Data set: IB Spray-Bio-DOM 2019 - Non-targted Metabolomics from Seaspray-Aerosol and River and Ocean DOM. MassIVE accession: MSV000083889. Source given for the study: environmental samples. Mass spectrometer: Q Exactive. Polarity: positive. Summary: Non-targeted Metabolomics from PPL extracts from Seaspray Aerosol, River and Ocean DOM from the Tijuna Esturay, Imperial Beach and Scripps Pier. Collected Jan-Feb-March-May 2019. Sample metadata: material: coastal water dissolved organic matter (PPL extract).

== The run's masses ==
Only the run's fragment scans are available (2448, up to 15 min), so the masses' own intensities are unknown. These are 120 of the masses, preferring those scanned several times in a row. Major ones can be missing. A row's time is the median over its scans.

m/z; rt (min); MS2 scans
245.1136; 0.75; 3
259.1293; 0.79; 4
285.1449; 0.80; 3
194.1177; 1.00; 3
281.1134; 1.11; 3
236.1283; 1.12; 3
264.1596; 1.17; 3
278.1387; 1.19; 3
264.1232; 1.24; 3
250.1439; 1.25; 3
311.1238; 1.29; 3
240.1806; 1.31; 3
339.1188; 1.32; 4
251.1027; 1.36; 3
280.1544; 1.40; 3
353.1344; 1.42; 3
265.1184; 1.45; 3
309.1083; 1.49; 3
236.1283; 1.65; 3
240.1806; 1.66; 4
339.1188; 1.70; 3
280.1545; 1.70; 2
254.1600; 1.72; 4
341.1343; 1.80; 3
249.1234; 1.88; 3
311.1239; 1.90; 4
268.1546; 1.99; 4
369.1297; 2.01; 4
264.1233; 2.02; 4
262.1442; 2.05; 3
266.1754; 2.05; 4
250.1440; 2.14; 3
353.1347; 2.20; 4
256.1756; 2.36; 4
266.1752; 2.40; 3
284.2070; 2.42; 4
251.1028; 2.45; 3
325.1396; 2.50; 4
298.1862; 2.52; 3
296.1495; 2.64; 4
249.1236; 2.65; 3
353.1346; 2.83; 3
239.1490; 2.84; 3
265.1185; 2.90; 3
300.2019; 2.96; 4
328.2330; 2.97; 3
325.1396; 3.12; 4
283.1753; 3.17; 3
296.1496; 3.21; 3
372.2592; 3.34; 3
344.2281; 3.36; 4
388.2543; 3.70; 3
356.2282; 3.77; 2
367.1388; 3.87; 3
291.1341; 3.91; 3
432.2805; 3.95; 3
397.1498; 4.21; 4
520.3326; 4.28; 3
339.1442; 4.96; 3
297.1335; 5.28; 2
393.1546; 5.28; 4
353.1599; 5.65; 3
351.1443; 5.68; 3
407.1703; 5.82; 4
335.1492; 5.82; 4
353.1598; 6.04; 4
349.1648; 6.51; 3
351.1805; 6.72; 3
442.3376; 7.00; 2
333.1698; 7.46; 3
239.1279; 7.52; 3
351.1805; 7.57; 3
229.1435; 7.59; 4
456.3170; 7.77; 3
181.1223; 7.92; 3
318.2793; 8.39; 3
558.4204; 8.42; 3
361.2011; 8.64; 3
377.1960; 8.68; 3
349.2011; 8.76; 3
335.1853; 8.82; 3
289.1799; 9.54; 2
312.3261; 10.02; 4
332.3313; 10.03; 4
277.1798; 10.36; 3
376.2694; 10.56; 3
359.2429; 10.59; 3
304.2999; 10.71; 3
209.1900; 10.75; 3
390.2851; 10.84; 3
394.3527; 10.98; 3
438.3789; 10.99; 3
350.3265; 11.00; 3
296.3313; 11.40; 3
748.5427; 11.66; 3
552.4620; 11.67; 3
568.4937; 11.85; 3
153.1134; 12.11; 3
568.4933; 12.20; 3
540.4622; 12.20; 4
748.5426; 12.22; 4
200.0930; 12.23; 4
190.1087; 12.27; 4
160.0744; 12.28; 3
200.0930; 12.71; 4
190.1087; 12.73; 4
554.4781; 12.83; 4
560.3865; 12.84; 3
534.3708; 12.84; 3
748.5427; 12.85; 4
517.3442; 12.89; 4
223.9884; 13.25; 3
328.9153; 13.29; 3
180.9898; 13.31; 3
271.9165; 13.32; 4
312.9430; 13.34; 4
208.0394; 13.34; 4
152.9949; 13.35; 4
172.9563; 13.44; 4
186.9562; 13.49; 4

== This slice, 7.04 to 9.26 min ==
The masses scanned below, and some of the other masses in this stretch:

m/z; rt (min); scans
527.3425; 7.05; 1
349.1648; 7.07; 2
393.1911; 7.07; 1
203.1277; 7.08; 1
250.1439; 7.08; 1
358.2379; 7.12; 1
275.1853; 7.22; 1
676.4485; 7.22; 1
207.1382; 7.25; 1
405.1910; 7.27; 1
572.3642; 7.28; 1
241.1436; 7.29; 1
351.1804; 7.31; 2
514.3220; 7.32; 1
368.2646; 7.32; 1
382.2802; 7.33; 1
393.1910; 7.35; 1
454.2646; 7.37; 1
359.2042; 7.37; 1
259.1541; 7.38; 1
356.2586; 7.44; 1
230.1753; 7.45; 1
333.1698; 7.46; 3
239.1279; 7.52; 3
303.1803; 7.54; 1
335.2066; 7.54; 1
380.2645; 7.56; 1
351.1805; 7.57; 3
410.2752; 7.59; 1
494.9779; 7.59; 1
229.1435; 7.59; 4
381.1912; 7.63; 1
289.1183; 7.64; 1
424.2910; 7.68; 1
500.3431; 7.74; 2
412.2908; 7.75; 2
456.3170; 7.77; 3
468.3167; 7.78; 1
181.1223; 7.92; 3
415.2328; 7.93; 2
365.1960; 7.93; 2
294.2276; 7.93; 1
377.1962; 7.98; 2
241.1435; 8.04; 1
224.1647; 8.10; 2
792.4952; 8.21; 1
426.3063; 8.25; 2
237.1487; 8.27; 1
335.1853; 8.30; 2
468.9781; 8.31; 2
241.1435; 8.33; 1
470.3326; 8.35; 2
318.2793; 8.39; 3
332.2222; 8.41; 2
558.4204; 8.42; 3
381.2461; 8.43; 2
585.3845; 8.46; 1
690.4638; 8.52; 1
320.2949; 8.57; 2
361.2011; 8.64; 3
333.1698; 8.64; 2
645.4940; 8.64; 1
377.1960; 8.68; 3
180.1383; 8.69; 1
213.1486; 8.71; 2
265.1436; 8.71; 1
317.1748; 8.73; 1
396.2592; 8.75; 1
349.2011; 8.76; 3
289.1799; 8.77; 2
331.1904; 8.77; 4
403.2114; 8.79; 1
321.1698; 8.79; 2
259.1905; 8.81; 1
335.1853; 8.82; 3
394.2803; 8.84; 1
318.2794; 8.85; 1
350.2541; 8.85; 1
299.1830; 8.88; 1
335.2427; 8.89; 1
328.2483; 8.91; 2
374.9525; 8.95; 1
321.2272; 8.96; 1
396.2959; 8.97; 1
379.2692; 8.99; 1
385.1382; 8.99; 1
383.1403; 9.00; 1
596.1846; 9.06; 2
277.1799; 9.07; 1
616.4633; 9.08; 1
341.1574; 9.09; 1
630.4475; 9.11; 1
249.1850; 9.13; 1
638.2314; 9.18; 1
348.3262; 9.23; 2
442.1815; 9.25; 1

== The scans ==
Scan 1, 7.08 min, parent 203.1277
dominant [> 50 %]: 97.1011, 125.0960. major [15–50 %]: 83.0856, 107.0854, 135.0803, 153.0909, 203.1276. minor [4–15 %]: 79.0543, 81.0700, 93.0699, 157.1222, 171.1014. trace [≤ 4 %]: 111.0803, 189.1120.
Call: [M+H]+ of C10H18O4; a weak lead is COC(=O)CCCCCCCC(=O)O or something close to it. Estimated probability 0.52.
Peaks:
  203.1276 C10H19O4+ (precursor)
  171.1014 C9H15O3+ (CH4O lost)
  157.1222 C9H17O2+ (CH2O2 lost)
  153.0909 C9H13O2+
  135.0803 C9H11O+
  125.0960 C8H13O+ (C2H6O3 lost)
  107.0854 C8H11+
  97.1011 C7H13+
  93.0699 C7H9+
  83.0856 C6H11+
  81.0700 C6H9+
  79.0543 C6H7+
Ranked candidates for C10H18O4 [M+H]+:
  COC(=O)CCCCCCCC(=O)O 0.39
  Sebacic acid, O=C(O)CCCCCCCCC(=O)O 0.09
  none of these 0.52

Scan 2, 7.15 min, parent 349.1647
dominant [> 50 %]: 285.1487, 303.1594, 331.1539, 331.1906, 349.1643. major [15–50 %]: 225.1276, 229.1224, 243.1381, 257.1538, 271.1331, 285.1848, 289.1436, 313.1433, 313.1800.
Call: Ion C19H25O6+, likely [M+H]+ of C19H24O6; structure open. Estimated probability 0.89.
Peaks:
  349.1643 C19H25O6+ (precursor)
  331.1539 C19H23O5+ (H2O lost)
  313.1433 C19H21O4+ (2 H2O lost)
  303.1594 C18H23O4+ (CH2O2 lost)
  289.1436 C17H21O4+ (C2H4O2 lost)
  285.1487 C18H21O3+ (CH2O2 + H2O lost)
  271.1331 C17H19O3+ (C2H6O3 lost)
  257.1538 C17H21O2+ (C2H4O4 lost)
  243.1381 C16H19O2+
  229.1224 C15H17O2+
  225.1276 C16H17O+

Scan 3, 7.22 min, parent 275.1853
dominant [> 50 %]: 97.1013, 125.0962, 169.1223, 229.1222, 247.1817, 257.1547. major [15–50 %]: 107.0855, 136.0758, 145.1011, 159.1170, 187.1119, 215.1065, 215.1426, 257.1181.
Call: Ion C14H27O5+, likely [M+H]+ of C14H26O5; structure open. Estimated probability 0.71.
Peaks:
  187.1119 C13H15O+
  169.1223 C10H17O2+
  159.1170 C12H15+
  145.1011 C11H13+
  125.0962 C8H13O+
  107.0855 C8H11+
  97.1013 C7H13+

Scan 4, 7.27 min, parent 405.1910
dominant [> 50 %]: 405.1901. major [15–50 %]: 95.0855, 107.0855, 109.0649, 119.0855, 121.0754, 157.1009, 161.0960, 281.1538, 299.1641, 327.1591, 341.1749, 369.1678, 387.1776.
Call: Best ion formula, uncertain: C22H29O7+. Estimated probability 0.83.
Peaks:
  405.1901 C22H29O7+ (precursor)
  341.1749 C21H25O4+ (CH2O2 + H2O lost)
  327.1591 C20H23O4+ (C2H6O3 lost)
  299.1641 C19H23O3+
  281.1538 C19H21O2+
  161.0960 C11H13O+
  157.1009 C12H13+
  119.0855 C9H11+
  109.0649 C7H9O+
  107.0855 C8H11+
  95.0855 C7H11+

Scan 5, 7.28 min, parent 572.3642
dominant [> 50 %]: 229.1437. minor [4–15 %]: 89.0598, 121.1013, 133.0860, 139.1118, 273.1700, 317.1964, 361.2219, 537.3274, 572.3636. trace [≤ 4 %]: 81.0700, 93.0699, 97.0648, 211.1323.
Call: Tentatively O=C(CCCCCCCCC(=O)OCCOCCOCCOCCO)OCCOCCOCCOCCO (C26H50O12, [M+NH4]+). Estimated probability 0.66.
Peaks:
  572.3636 C26H54NO12+ (precursor)
  537.3274 C26H49O11+ (H2O + NH3 lost)
  273.1700 C14H25O5+
  229.1437 C12H21O4+
  139.1118 C9H15O+
  133.0860 C6H13O3+
  121.1013 C9H13+
  89.0598 C4H9O2+
Ranked candidates for C26H50O12 [M+NH4]+:
  O=C(CCCCCCCCC(=O)OCCOCCOCCOCCO)OCCOCCOCCOCCO 0.66
  none of these 0.34

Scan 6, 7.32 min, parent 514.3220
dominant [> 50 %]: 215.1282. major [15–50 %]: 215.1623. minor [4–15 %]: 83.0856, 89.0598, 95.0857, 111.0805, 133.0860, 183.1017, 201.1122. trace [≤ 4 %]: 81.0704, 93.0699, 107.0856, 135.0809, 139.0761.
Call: Best ion formula, uncertain: C23H48NO11+. Estimated probability 0.55.
Peaks:
  215.1282 C11H19O4+
  201.1122 C10H17O4+
  183.1017 C10H15O3+
  133.0860 C6H13O3+
  111.0805 C7H11O+
  95.0857 C7H11+
  89.0598 C4H9O2+
  83.0856 C6H11+

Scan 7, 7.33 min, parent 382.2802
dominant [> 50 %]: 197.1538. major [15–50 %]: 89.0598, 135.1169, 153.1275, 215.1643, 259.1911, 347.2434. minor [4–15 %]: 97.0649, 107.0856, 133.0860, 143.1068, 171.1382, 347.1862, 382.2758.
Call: [M+NH4]+ of C18H36O7; a weak lead is O=C(CCCCCCCCCO)OCCOCCOCCOCCO or something close to it. Estimated probability 0.51.
Peaks:
  382.2758 C18H40NO7+ (precursor)
  347.2434 C18H35O6+ (H2O + NH3 lost)
  197.1538 C12H21O2+
  171.1382 C10H19O2+
  153.1275 C10H17O+
  143.1068 C8H15O2+
  135.1169 C10H15+
  133.0860 C6H13O3+
  107.0856 C8H11+
  97.0649 C6H9O+
  89.0598 C4H9O2+
Ranked candidates for C18H36O7 [M+NH4]+:
  O=C(CCCCCCCCCO)OCCOCCOCCOCCO 0.37
  none of these 0.63

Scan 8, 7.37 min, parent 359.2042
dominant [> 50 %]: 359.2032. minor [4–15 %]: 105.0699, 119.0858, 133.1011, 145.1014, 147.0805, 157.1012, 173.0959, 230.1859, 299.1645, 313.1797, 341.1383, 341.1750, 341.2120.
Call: Best ion formula, uncertain: C16H32NaO7+. This ion alone may not settle the call. Estimated probability 0.57.
Peaks:
  359.2032 C16H32NaO7+ (precursor)
  173.0959 C12H13O+
  157.1012 C12H13+
  147.0805 C10H11O+
  145.1014 C11H13+
  133.1011 C10H13+
  119.0858 C9H11+
  105.0699 C8H9+

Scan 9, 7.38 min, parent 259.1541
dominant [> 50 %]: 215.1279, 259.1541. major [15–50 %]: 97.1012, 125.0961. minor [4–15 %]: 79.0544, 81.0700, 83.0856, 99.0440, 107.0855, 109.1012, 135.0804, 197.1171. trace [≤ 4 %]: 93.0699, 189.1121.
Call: [M+H]+ of C13H22O5; a weak lead is 1,4,7-trioxacyclohexadecane-8,16-dione, O=C1CCCCCCCC(=O)OCCOCCO1 or something close to it. Estimated probability 0.51.
Peaks:
  259.1541 C13H23O5+ (precursor)
  215.1279 C11H19O4+ (C2H4O lost)
  197.1171 C11H17O3+ (C2H6O2 lost)
  135.0804 C9H11O+
  125.0961 C8H13O+
  109.1012 C8H13+
  107.0855 C8H11+
  99.0440 C5H7O2+
  97.1012 C7H13+
  83.0856 C6H11+
  81.0700 C6H9+
  79.0544 C6H7+
Ranked candidates:
  1,4,7-trioxacyclohexadecane-8,16-dione, O=C1CCCCCCCC(=O)OCCOCCO1 as [M+H]+ 0.34
  9-[2-(2-hydroxyethoxy)ethoxy]-9-oxononanoic acid, O=C(O)CCCCCCCC(=O)OCCOCCO as [M+H-H2O]+ 0.05
  bis(2-hydroxyethyl) nonanedioate, O=C(CCCCCCCC(=O)OCCO)OCCO as [M+H-H2O]+ 0.04
  none of these 0.57

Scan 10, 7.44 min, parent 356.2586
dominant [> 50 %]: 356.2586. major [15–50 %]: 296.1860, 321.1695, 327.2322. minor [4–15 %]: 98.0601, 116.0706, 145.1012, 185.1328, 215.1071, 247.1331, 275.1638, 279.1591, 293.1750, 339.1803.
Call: Best ion formula, uncertain: C23H34NO2+. Estimated probability 0.89.
Peaks:
  356.2586 C23H34NO2+ (precursor)
  327.2322 C22H31O2+ (CH3N lost)
  215.1071 C14H15O2+
  185.1328 C14H17+
  145.1012 C11H13+
  116.0706 C5H10NO2+
  98.0601 C5H8NO+

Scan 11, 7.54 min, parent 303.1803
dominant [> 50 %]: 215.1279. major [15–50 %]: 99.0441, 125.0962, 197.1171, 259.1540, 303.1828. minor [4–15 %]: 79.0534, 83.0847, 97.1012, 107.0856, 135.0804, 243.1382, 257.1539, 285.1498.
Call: Ion C15H27O6+, likely [M+H]+ of C15H26O6; structure open. Estimated probability 0.89.
Peaks:
  303.1828 C15H27O6+ (precursor)
  259.1540 C13H23O5+ (C2H4O lost)
  215.1279 C11H19O4+ (C4H8O2 lost)
  197.1171 C11H17O3+
  135.0804 C9H11O+
  125.0962 C8H13O+
  107.0856 C8H11+
  99.0441 C5H7O2+
  97.1012 C7H13+
  83.0847 C6H11+
  79.0534 C6H7+
Ranked candidates for C15H26O6 [M+H]+:
  O=C1CCCCCCCC(=O)OCCOCCOCCO1 (in silico) 0.17
  none of these 0.83

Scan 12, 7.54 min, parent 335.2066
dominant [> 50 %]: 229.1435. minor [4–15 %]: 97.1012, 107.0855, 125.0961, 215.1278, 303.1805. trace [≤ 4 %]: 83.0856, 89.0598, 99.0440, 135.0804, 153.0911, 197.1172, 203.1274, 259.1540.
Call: [M+H]+ of C16H30O7; a weak lead is O=C(O)CCCCCCCCC(=O)OCCOCCOCCO or something close to it. Estimated probability 0.51.
Peaks:
  303.1805 C15H27O6+ (CH4O lost)
  229.1435 C12H21O4+
  215.1278 C11H19O4+
  125.0961 C8H13O+
  107.0855 C8H11+
  97.1012 C7H13+
Ranked candidates for C16H30O7 [M+H]+:
  O=C(O)CCCCCCCCC(=O)OCCOCCOCCO 0.37
  COC(=O)CCCCCCCC(=O)OCCOCCOCCO (in silico) 0.06
  none of these 0.57

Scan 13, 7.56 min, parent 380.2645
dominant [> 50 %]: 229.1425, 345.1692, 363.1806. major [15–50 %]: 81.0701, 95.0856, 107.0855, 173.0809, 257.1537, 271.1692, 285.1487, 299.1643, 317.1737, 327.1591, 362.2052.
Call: By mass alone: 173.0809 C8H13O4+, 107.0855 C8H11+, 95.0856 C7H11+, 81.0701 C6H9+. No formula scored well. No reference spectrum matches.

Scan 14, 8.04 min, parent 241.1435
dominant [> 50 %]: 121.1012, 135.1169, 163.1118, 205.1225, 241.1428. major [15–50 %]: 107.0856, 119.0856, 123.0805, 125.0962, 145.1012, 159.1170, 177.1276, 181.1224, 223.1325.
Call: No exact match. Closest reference: 3-Butylidene-6,7-dihydroxy-4,5,6,7-tetrahydro-2-benzofuran-1(3H)-one, CCC=Cc1oc(O)c2c1CCC(O)C2O ([M+H]+ 225.1121), shifted by +16.0313 (+CH4). 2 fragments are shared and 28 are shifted. Formula C13H20O4, [M+H]+. The formula is firmer than the structure.
Peaks:
  241.1428 C13H21O4+ (precursor)
  223.1325 C13H19O3+ (H2O lost)
  205.1225 C13H17O2+ (2 H2O lost)
  181.1224 C11H17O2+ (C2H4O2 lost)
  177.1276 C12H17O+ (CH2O2 + H2O lost)
  163.1118 C11H15O+ (C2H6O3 lost)
  159.1170 C12H15+
  145.1012 C11H13+
  135.1169 C10H15+
  125.0962 C8H13O+
  123.0805 C8H11O+
  121.1012 C9H13+
  119.0856 C9H11+
  107.0856 C8H11+

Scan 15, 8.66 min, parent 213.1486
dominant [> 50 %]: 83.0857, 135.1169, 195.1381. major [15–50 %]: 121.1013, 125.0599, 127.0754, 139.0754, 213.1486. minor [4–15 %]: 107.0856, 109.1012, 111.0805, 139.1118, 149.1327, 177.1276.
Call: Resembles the [M+H-H2O]+ spectrum of 3-hydroxylauric acid (CCCCCCCCCC(O)CC(=O)O, m/z 199.1693); the precursor differs by +O -H2. (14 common, 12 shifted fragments) Ion formula C12H21O3+. The link is tentative.
Peaks:
  213.1486 C12H21O3+ (precursor)
  195.1381 C12H19O2+ (H2O lost)
  177.1276 C12H17O+ (2 H2O lost)
  139.1118 C9H15O+ (C3H6O2 lost)
  139.0754 C8H11O2+ (C4H10O lost)
  135.1169 C10H15+ (C2H6O3 lost)
  127.0754 C7H11O2+ (C5H10O lost)
  125.0599 C7H9O2+ (C5H12O lost)
  121.1013 C9H13+ (C3H8O3 lost)
  111.0805 C7H11O+
  109.1012 C8H13+
  107.0856 C8H11+
  83.0857 C6H11+

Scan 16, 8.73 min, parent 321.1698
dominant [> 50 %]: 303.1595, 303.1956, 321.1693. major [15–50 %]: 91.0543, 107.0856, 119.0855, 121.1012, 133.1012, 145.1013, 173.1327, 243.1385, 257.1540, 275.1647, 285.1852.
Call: Ion C18H25O5+, likely [M+H]+ of C18H24O5; structure open. Estimated probability 0.89.
Peaks:
  321.1693 C18H25O5+ (precursor)
  303.1595 C18H23O4+ (H2O lost)
  275.1647 C17H23O3+ (CH2O2 lost)
  257.1540 C17H21O2+ (CH2O2 + H2O lost)
  243.1385 C16H19O2+ (C2H6O3 lost)
  173.1327 C13H17+
  145.1013 C11H13+
  133.1012 C10H13+
  121.1012 C9H13+
  119.0855 C9H11+
  107.0856 C8H11+
  91.0543 C7H7+

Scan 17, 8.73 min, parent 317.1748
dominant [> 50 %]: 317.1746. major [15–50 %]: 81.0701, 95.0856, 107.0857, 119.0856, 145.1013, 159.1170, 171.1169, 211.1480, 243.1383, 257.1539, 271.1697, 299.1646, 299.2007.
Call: Ion C19H25O4+, likely [M+H]+ of C19H24O4; structure open. Estimated probability 0.73.
Peaks:
  317.1746 C19H25O4+ (precursor)
  299.1646 C19H23O3+ (H2O lost)
  271.1697 C18H23O2+ (CH2O2 lost)
  257.1539 C17H21O2+ (C2H4O2 lost)
  243.1383 C16H19O2+ (C3H6O2 lost)
  211.1480 C16H19+
  171.1169 C13H15+
  159.1170 C12H15+
  145.1013 C11H13+
  119.0856 C9H11+
  107.0857 C8H11+
  95.0856 C7H11+
  81.0701 C6H9+

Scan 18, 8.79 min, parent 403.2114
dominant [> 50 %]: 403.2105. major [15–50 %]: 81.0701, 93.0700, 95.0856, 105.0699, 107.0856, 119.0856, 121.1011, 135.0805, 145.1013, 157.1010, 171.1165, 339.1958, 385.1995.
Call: The ion is C23H31O6+. Estimated probability 0.99.
Peaks:
  403.2105 C23H31O6+ (precursor)
  339.1958 C22H27O3+ (CH2O2 + H2O lost)
  171.1165 C13H15+
  157.1010 C12H13+
  145.1013 C11H13+
  135.0805 C9H11O+
  121.1011 C9H13+
  119.0856 C9H11+
  107.0856 C8H11+
  105.0699 C8H9+
  95.0856 C7H11+
  93.0700 C7H9+
  81.0701 C6H9+

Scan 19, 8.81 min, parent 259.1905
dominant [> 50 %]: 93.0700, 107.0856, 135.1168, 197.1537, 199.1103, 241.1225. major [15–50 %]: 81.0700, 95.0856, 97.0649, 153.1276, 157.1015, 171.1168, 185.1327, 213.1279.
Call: Ion C14H27O4+, likely [M+H]+ of C14H26O4; structure open. Estimated probability 0.80.
Peaks:
  197.1537 C12H21O2+ (C2H6O2 lost)
  171.1168 C13H15+
  157.1015 C12H13+
  153.1276 C10H17O+
  135.1168 C10H15+
  107.0856 C8H11+
  97.0649 C6H9O+
  95.0856 C7H11+
  93.0700 C7H9+
  81.0700 C6H9+
Ranked candidates for C14H26O4 [M+H]+:
  C=CCCCCCCCC(=O)OCCOCCO (in silico) 0.13
  none of these 0.87

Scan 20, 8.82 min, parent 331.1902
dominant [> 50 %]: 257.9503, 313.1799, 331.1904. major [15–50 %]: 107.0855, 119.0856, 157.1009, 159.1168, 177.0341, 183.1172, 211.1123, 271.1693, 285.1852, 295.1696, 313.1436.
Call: The ion is C20H27O4+. Estimated probability 1.00.
Peaks:
  331.1904 C20H27O4+ (precursor)
  313.1799 C20H25O3+ (H2O lost)
  295.1696 C20H23O2+ (2 H2O lost)
  285.1852 C19H25O2+ (CH2O2 lost)
  271.1693 C18H23O2+ (C2H4O2 lost)
  211.1123 C15H15O+
  183.1172 C14H15+
  159.1168 C12H15+
  157.1009 C12H13+
  119.0856 C9H11+
  107.0855 C8H11+

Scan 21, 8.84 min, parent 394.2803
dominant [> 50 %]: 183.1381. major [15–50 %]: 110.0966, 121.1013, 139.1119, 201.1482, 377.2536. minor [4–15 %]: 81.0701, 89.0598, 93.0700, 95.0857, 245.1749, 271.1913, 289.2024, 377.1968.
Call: Best ion formula, uncertain: C19H40NO7+. Estimated probability 0.88.
Peaks:
  377.2536 C19H37O7+ (NH3 lost)
  245.1749 C13H25O4+
  201.1482 C11H21O3+
  183.1381 C11H19O2+
  139.1119 C9H15O+
  121.1013 C9H13+
  95.0857 C7H11+
  93.0700 C7H9+
  89.0598 C4H9O2+
  81.0701 C6H9+

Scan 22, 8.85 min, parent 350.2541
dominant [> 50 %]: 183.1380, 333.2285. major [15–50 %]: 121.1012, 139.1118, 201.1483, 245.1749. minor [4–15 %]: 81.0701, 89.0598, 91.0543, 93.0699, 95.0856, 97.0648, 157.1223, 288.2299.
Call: Ion C17H36NO6+, likely [M+NH4]+ of C17H32O6; structure open. Estimated probability 0.87.
Peaks:
  245.1749 C13H25O4+
  201.1483 C11H21O3+
  183.1380 C11H19O2+
  157.1223 C9H17O2+
  139.1118 C9H15O+
  121.1012 C9H13+
  97.0648 C6H9O+
  95.0856 C7H11+
  93.0699 C7H9+
  91.0543 C7H7+
  89.0598 C4H9O2+
  81.0701 C6H9+

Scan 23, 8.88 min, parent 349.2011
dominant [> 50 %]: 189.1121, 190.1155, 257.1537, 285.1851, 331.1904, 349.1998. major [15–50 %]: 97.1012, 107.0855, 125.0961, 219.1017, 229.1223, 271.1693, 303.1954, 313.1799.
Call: Ion C20H29O5+, likely [M+H]+ of C20H28O5; structure open. Estimated probability 0.86.
Peaks:
  349.1998 C20H29O5+ (precursor)
  331.1904 C20H27O4+ (H2O lost)
  313.1799 C20H25O3+ (2 H2O lost)
  303.1954 C19H27O3+ (CH2O2 lost)
  285.1851 C19H25O2+ (CH2O2 + H2O lost)
  271.1693 C18H23O2+ (C2H6O3 lost)
  257.1537 C17H21O2+ (C3H8O3 lost)
  229.1223 C15H17O2+
  219.1017 C13H15O3+
  189.1121 C9H17O4+
  125.0961 C8H13O+
  107.0855 C8H11+
  97.1012 C7H13+

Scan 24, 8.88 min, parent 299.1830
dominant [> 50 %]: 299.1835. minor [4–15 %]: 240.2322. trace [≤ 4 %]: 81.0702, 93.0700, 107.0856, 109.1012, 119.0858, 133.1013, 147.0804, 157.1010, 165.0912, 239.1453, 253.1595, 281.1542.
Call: Ion C14H28NaO5+, likely [M+Na]+ of C14H28O5; structure open. Estimated probability 0.93. Class: Fatty Acyls. This ion alone may not settle the call.
Peaks:
  299.1835 C14H28NaO5+ (precursor)
  157.1010 C12H13+
  147.0804 C10H11O+
  133.1013 C10H13+
  119.0858 C9H11+
  109.1012 C8H13+
  107.0856 C8H11+
  93.0700 C7H9+
  81.0702 C6H9+

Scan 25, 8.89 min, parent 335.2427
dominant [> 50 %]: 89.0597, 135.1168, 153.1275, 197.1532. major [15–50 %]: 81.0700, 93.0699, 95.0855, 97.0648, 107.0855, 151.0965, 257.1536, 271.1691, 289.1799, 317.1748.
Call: Ion C17H35O6+, likely [M+H]+ of C17H34O6; structure open. Estimated probability 0.98.
Peaks:
  153.1275 C10H17O+
  151.0965 C6H15O4+
  135.1168 C10H15+
  107.0855 C8H11+
  97.0648 C6H9O+
  95.0855 C7H11+
  93.0699 C7H9+
  89.0597 C4H9O2+
  81.0700 C6H9+

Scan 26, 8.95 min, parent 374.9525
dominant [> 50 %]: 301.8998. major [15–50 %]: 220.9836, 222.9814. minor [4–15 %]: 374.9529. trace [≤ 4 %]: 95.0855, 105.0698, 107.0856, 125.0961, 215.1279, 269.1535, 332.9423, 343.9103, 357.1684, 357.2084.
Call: Ranked ion formulas (unconfirmed): C16H9BrClN2O2+, score 0.10. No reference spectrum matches.

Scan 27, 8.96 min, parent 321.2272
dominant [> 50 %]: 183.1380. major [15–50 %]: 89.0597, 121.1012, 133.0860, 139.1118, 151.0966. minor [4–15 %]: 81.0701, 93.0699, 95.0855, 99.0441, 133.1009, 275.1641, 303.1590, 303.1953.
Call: Ion C16H33O6+, likely [M+H]+ of C16H32O6; structure open. Estimated probability 0.96.
Peaks:
  151.0966 C6H15O4+
  139.1118 C9H15O+
  133.1009 C10H13+
  133.0860 C6H13O3+
  121.1012 C9H13+
  99.0441 C5H7O2+
  95.0855 C7H11+
  93.0699 C7H9+
  89.0597 C4H9O2+
  81.0701 C6H9+

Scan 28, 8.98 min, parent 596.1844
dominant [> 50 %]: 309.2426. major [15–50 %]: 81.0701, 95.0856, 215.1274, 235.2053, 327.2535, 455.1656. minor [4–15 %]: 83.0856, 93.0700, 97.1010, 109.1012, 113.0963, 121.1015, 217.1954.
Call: Neutral losses: C2H8NO4P to 455.1656. By mass alone: 121.1015 C9H13+, 113.0963 C7H13O+, 109.1012 C8H13+, 97.1010 C7H13+, 95.0856 C7H11+, 93.0700 C7H9+, 83.0856 C6H11+, 81.0701 C6H9+. No formula scored well. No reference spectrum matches.

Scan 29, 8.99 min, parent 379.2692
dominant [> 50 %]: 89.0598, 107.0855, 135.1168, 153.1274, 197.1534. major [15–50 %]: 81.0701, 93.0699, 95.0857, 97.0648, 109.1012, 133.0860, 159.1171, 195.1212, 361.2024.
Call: The ion is C19H39O7+. This ion alone may not settle the call. Estimated probability 0.94.
Peaks:
  197.1534 C12H21O2+
  159.1171 C12H15+
  153.1274 C10H17O+
  135.1168 C10H15+
  133.0860 C6H13O3+
  109.1012 C8H13+
  107.0855 C8H11+
  97.0648 C6H9O+
  95.0857 C7H11+
  93.0699 C7H9+
  89.0598 C4H9O2+
  81.0701 C6H9+

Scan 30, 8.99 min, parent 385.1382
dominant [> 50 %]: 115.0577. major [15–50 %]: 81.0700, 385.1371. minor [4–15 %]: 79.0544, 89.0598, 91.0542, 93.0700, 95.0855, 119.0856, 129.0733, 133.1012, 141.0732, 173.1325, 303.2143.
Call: By mass alone: 173.1325 C13H17+, 133.1012 C10H13+, 119.0856 C9H11+, 95.0855 C7H11+, 93.0700 C7H9+, 91.0542 C7H7+, 89.0598 C4H9O2+, 81.0700 C6H9+, 79.0544 C6H7+. No formula scored well. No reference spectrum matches.

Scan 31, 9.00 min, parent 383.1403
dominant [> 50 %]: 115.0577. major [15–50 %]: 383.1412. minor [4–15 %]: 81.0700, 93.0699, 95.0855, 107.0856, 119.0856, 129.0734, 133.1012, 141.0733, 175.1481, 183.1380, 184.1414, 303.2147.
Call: By mass alone: 133.1012 C10H13+, 119.0856 C9H11+, 95.0855 C7H11+, 93.0699 C7H9+, 81.0700 C6H9+. No formula scored well. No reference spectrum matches.

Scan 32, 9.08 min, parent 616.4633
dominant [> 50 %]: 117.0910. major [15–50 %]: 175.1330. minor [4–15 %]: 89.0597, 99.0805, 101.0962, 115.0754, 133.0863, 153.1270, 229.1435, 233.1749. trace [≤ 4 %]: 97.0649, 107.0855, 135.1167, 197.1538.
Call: [M+NH4]+ of C30H62O11; probably PPG (10), CC(O)COC(C)COC(C)COC(C)COC(C)COC(C)COC(C)COC(C)COC(C)COC(C)CO or a near isomer. Estimated probability 0.87.
Peaks:
  233.1749 C12H25O4+
  229.1435 C12H21O4+
  175.1330 C9H19O3+
  153.1270 C10H17O+
  133.0863 C6H13O3+
  117.0910 C6H13O2+
  115.0754 C6H11O2+
  101.0962 C6H13O+
  99.0805 C6H11O+
  89.0597 C4H9O2+
Ranked candidates for C30H62O11 [M+NH4]+:
  PPG (10), CC(O)COC(C)COC(C)COC(C)COC(C)COC(C)COC(C)COC(C)COC(C)COC(C)CO 0.46
  CC(O)COC(C)COC(C)COC(C)COC(C)COCC(C)OCC(C)OCC(C)OCC(C)OCC(C)O 0.05
  none of these 0.49

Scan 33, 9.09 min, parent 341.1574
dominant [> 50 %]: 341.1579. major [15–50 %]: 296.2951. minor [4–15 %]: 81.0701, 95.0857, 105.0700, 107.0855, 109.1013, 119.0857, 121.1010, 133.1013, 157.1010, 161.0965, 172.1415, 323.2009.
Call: Best ion formula, uncertain: C15H26NaO7+. This ion alone may not settle the call. Estimated probability 0.83.
Peaks:
  341.1579 C15H26NaO7+ (precursor)
  161.0965 C11H13O+
  157.1010 C12H13+
  133.1013 C10H13+
  121.1010 C9H13+
  119.0857 C9H11+
  109.1013 C8H13+
  107.0855 C8H11+
  105.0700 C8H9+
  95.0857 C7H11+
  81.0701 C6H9+

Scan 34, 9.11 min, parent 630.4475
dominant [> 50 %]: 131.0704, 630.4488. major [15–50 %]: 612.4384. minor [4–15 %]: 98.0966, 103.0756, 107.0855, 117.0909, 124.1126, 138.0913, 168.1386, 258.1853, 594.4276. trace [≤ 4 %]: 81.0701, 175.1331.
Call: Best ion formula, uncertain: C36H60N3O6+. Estimated probability 0.53.
Peaks:
  630.4488 C36H60N3O6+ (precursor)
  612.4384 C36H58N3O5+ (H2O lost)
  594.4276 C36H56N3O4+ (2 H2O lost)
  258.1853 C17H24NO+
  175.1331 C9H19O3+
  168.1386 C10H18NO+
  138.0913 C8H12NO+
  131.0704 C6H11O3+
  124.1126 C8H14N+
  117.0909 C6H13O2+
  107.0855 C8H11+
  103.0756 C5H11O2+
  98.0966 C6H12N+
  81.0701 C6H9+
Ranked candidates:
  CCC1C=CCCC2(CC3CCC4C(C(=O)OCCCCCCCCCCCCCC(=O)O)C5(CCCC(C)O5)NC(=[N+]34)N2)O1 as [M+H]+ 0.07
  CC1NC(CC(CC=O)C2CCCC(CO)CCC(O)(CC(=O)O)CNC3(C)CCNC(Cc4cccc(c4)C2)C3)CCC1O as [M+H]+ (in silico) 0.05
  none of these 0.88

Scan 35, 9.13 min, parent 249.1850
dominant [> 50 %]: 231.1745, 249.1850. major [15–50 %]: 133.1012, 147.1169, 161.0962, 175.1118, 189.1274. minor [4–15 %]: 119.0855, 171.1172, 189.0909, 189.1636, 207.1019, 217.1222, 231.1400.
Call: Ion C16H25O2+, likely [M+H]+ of C16H24O2; structure open. Estimated probability 0.81.
Peaks:
  249.1850 C16H25O2+ (precursor)
  231.1745 C16H23O+ (H2O lost)
  189.1636 C14H21+ (C2H4O2 lost)
  189.1274 C13H17O+ (C3H8O lost)
  175.1118 C12H15O+ (C4H10O lost)
  171.1172 C13H15+
  161.0962 C11H13O+ (C5H12O lost)
  147.1169 C11H15+
  133.1012 C10H13+
  119.0855 C9H11+

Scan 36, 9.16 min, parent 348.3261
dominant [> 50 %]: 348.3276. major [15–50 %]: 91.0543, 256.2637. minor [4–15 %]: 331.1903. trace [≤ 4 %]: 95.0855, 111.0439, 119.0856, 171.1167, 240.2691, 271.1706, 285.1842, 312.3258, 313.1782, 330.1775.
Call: Ion C23H42NO+, likely [M]+ of C23H42NO; structure open. Estimated probability 0.87.
Peaks:
  348.3276 C23H42NO+ (precursor)
  256.2637 C16H34NO+ (C7H8 lost)
  240.2691 C16H34N+
  171.1167 C13H15+
  119.0856 C9H11+
  95.0855 C7H11+
  91.0543 C7H7+
Ranked candidates for C23H42NO [M]+:
  CCCCCCCCCCCCC(O)C[N+](C)(C)Cc1ccccc1 (in silico) 0.11
  none of these 0.89

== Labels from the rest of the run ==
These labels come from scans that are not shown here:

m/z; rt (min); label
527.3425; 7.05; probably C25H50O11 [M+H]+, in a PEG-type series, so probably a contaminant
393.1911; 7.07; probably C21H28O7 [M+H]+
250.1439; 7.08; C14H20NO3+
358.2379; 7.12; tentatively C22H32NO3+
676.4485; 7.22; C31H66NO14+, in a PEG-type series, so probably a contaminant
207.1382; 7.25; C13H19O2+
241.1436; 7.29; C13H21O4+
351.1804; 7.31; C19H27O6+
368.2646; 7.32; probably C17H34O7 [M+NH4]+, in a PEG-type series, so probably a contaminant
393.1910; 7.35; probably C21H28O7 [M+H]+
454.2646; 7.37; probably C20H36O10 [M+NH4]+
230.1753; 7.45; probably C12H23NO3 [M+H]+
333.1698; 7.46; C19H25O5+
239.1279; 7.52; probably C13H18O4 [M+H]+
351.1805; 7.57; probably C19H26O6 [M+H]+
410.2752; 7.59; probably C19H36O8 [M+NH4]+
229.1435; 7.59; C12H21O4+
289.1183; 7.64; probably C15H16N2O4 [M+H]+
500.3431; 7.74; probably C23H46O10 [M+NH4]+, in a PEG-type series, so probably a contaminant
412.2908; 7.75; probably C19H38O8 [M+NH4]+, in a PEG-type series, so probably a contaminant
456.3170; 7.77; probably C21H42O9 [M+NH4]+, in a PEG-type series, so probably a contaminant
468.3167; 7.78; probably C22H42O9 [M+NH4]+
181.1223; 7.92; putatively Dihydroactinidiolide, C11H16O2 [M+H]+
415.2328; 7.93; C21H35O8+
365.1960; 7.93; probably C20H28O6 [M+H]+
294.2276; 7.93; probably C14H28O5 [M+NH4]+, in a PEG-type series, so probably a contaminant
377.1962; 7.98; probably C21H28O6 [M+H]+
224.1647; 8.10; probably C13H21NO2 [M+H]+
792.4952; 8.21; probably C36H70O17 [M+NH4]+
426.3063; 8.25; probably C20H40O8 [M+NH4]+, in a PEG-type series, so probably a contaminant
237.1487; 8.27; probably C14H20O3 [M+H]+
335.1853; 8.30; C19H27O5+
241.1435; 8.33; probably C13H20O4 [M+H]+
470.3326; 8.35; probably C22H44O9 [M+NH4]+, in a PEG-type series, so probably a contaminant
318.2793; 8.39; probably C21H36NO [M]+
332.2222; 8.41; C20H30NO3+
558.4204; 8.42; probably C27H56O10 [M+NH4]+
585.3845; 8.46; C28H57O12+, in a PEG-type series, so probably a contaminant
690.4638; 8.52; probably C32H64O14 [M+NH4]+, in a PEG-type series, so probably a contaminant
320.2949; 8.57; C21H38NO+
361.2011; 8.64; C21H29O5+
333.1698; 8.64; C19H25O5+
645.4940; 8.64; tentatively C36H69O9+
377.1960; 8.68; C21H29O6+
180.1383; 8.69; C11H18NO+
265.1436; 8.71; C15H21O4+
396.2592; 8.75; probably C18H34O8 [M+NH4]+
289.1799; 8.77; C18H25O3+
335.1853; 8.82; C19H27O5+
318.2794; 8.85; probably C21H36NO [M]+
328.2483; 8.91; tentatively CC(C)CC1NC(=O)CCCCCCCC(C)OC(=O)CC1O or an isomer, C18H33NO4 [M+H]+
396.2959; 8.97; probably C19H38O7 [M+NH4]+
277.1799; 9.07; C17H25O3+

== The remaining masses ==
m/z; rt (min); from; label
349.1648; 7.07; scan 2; probably C19H24O6 [M+H]+
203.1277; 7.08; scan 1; tentatively COC(=O)CCCCCCCC(=O)O or an isomer, C10H18O4 [M+H]+
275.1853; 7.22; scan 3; probably C14H26O5 [M+H]+
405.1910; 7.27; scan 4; tentatively C22H29O7+
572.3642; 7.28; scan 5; tentatively O=C(CCCCCCCCC(=O)OCCOCCOCCOCCO)OCCOCCOCCOCCO, C26H50O12 [M+NH4]+, usually a lab contaminant
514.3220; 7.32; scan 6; tentatively C23H48NO11+, in a PEG-type series, so probably a contaminant
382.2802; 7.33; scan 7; tentatively O=C(CCCCCCCCCO)OCCOCCOCCOCCO or an isomer, C18H36O7 [M+NH4]+, usually a lab contaminant
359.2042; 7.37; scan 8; tentatively C16H32NaO7+
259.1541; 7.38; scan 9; tentatively 1,4,7-trioxacyclohexadecane-8,16-dione or an isomer, C13H22O5 [M+H]+, usually a lab contaminant
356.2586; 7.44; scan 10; tentatively C23H34NO2+
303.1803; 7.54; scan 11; probably C15H26O6 [M+H]+, in a PEG-type series, so probably a contaminant
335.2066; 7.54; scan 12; tentatively O=C(O)CCCCCCCCC(=O)OCCOCCOCCO or an isomer, C16H30O7 [M+H]+, usually a lab contaminant
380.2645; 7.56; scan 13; no label
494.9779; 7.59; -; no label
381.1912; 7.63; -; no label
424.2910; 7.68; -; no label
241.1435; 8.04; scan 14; probably C13H20O4 [M+H]+
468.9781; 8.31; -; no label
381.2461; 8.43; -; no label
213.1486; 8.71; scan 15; C12H21O3+
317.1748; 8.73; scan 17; probably C19H24O4 [M+H]+
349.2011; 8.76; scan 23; probably C20H28O5 [M+H]+
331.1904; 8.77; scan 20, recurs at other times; C20H27O4+ (perhaps background, or a peak's tail)
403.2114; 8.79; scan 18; C23H31O6+
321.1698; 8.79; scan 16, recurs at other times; probably C18H24O5 [M+H]+ (perhaps background, or a peak's tail)
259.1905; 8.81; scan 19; probably C14H26O4 [M+H]+
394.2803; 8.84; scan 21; tentatively C19H40NO7+
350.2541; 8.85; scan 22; probably C17H32O6 [M+NH4]+
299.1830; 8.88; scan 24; probably C14H28O5 [M+Na]+
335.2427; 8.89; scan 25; probably C17H34O6 [M+H]+
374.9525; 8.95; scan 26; no label
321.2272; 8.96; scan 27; probably C16H32O6 [M+H]+
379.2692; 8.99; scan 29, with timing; probably [M+H]+ of the molecule that gives 396.2959 (C19H38O7)
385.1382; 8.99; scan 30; no label
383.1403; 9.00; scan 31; no label
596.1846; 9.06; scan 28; no label
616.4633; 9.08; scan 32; likely PPG (10) or an isomer, C30H62O11 [M+NH4]+, usually a lab contaminant
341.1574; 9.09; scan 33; tentatively C15H26NaO7+
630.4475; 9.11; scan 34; tentatively C36H60N3O6+
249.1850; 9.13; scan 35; probably C16H24O2 [M+H]+
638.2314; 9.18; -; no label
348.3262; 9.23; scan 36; probably C23H42NO [M]+
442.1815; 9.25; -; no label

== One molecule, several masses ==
- At 8.97 min, 2 masses probably come from one molecule, C19H38O7: 396.2959 [M+NH4]+ and 379.2692 [M+H]+.